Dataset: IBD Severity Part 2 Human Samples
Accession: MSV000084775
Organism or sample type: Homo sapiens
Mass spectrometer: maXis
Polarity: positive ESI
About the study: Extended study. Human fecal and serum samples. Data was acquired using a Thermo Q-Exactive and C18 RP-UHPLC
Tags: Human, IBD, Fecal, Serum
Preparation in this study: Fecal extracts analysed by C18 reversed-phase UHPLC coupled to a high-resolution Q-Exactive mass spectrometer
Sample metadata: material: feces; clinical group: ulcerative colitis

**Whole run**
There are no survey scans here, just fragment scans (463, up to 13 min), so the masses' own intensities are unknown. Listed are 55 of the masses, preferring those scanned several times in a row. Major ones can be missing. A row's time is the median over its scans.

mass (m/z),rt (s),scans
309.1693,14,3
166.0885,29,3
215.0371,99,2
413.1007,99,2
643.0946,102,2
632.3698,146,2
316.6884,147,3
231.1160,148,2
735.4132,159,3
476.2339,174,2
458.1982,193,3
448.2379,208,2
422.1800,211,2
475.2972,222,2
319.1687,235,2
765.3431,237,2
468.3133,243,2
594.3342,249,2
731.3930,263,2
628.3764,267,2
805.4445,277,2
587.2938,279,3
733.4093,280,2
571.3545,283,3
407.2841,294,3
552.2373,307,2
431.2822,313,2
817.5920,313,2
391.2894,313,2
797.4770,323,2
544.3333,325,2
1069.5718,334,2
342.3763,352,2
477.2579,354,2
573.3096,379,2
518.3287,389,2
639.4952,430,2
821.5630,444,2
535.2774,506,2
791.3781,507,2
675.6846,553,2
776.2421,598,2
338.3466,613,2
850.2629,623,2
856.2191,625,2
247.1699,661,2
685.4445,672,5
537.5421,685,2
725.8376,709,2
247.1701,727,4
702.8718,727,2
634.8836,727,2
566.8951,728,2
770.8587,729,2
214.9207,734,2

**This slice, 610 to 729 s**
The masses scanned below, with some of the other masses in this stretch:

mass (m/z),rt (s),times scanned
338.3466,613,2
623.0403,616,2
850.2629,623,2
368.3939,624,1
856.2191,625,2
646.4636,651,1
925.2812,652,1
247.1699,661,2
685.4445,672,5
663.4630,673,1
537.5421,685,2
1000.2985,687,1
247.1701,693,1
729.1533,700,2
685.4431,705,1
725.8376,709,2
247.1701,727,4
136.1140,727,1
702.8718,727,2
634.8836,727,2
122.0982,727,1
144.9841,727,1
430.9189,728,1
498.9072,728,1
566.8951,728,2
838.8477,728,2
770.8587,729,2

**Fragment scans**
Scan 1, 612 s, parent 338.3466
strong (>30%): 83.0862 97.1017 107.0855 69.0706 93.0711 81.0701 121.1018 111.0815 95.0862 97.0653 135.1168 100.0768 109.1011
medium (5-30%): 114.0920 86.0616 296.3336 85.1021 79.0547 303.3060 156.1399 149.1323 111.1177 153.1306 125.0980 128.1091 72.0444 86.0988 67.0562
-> Ion C22H44NO+, likely [M+H]+ of C22H43NO; structure open. Confidence 0.93. Likely class: Fatty Acyls.
Peak formulas, by exact mass: 69.0706 = C5H9+ | 72.0444 = C3H6NO+ | 79.0547 = C6H7+ | 81.0701 = C6H9+ | 83.0862 = C6H11+ | 85.1021 = C6H13+ | 93.0711 = C7H9+ | 95.0862 = C7H11+ | 97.0653 = C6H9O+ | 97.1017 = C7H13+ | 100.0768 = C5H10NO+ | 107.0855 = C8H11+ | 109.1011 = C8H13+ | 111.0815 = C7H11O+ | 111.1177 = C8H15+ | 114.0920 = C6H12NO+ | 121.1018 = C9H13+ | 135.1168 = C10H15+ | 149.1323 = C11H17+ | 303.3060 = C22H39+ (H2O + NH3 lost)

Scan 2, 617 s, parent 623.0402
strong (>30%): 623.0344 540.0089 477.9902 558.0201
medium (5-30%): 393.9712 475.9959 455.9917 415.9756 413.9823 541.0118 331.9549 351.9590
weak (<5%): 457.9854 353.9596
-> Likely inorganic or metal-containing ion. A better scan would help confirm this. Confidence 0.76.

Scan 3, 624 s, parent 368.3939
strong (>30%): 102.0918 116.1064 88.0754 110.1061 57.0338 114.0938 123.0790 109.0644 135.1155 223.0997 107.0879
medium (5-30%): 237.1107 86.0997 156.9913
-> Ion C24H50NO+, likely [M+H]+ of C24H49NO; structure open. A better scan would help confirm this. Confidence 0.87.
Peak formulas, by exact mass: 57.0338 = C3H5O+ | 88.0754 = C4H10NO+ | 102.0918 = C5H12NO+ | 116.1064 = C6H14NO+ | 135.1155 = C10H15+
Possible structures for C24H49NO [M+H]+ (probability): tetracosanamide, CCCCCCCCCCCCCCCCCCCCCCCC(N)=O 33% | 4-icosylmorpholine, CCCCCCCCCCCCCCCCCCCCN1CCOCC1 3% | not listed 64%

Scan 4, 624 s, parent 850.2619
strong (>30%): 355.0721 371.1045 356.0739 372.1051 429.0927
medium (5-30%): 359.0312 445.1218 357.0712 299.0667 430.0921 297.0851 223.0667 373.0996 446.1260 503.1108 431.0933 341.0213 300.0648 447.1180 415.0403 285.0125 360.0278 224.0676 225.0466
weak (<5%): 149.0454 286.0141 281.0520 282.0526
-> Likely siloxane background ion. Confidence 0.95.

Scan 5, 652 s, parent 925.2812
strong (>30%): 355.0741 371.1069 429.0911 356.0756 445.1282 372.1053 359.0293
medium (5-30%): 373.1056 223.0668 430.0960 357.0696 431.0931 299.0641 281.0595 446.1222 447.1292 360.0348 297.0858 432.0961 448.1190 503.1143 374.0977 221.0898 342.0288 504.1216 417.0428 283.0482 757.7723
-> Likely siloxane background ion. A better scan would help confirm this. Confidence 0.93.

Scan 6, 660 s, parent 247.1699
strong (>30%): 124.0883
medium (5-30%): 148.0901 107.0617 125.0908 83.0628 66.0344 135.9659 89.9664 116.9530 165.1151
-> Tentative composition C12H19N6+.

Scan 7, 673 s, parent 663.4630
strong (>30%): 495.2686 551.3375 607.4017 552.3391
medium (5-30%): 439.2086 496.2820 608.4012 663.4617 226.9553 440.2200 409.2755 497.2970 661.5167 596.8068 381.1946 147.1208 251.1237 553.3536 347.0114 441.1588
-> Tentative composition C42H64O4P+. A better scan would help confirm this.

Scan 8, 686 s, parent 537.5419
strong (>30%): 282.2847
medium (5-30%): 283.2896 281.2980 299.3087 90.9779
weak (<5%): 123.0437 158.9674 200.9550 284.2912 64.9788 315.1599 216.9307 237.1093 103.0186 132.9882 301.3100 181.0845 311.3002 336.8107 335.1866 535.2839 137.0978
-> Tentative composition C34H69N2O2+. Much of the strong signal is not assigned to this ion.

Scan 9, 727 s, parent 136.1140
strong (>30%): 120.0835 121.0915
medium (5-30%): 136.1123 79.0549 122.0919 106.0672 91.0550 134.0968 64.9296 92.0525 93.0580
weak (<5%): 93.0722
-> Tentative composition C9H14N+. A better scan would help confirm this. Much of the strong signal is not assigned to this ion.

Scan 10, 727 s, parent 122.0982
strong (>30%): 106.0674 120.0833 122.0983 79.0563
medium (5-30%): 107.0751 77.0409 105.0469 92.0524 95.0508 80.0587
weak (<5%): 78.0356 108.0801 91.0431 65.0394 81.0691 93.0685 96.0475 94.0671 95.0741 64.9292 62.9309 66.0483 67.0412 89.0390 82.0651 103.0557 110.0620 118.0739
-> Composition C8H12N+; not identified further. Much of the strong signal is not assigned to this ion.

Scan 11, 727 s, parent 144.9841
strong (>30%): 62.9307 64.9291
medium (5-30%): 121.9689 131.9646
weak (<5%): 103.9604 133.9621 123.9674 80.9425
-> Likely inorganic or metal-containing ion. Confidence 0.80.

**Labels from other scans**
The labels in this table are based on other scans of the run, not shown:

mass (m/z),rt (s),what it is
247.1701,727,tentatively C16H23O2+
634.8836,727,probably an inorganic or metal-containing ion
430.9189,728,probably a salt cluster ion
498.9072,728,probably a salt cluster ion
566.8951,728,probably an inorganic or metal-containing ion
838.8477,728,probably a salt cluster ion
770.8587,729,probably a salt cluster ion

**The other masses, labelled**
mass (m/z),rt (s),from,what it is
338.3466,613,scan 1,probably C22H43NO [M+H]+
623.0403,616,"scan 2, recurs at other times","probably an inorganic or metal-containing ion (perhaps background, or a peak's tail)"
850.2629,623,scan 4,probably a siloxane background ion
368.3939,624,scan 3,probably C24H49NO [M+H]+
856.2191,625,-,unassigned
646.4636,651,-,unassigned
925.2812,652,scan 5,probably a siloxane background ion
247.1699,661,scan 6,tentatively C12H19N6+
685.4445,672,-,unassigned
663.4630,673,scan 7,tentatively C42H64O4P+
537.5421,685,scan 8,tentatively C34H69N2O2+ (the spectrum may be mixed)
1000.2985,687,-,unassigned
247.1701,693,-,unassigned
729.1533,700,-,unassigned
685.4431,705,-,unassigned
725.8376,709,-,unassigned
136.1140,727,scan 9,tentatively C9H14N+ (the spectrum may be mixed)
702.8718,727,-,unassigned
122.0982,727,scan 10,probably C8H12N+ (the spectrum may be mixed)
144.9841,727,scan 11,probably an inorganic or metal-containing ion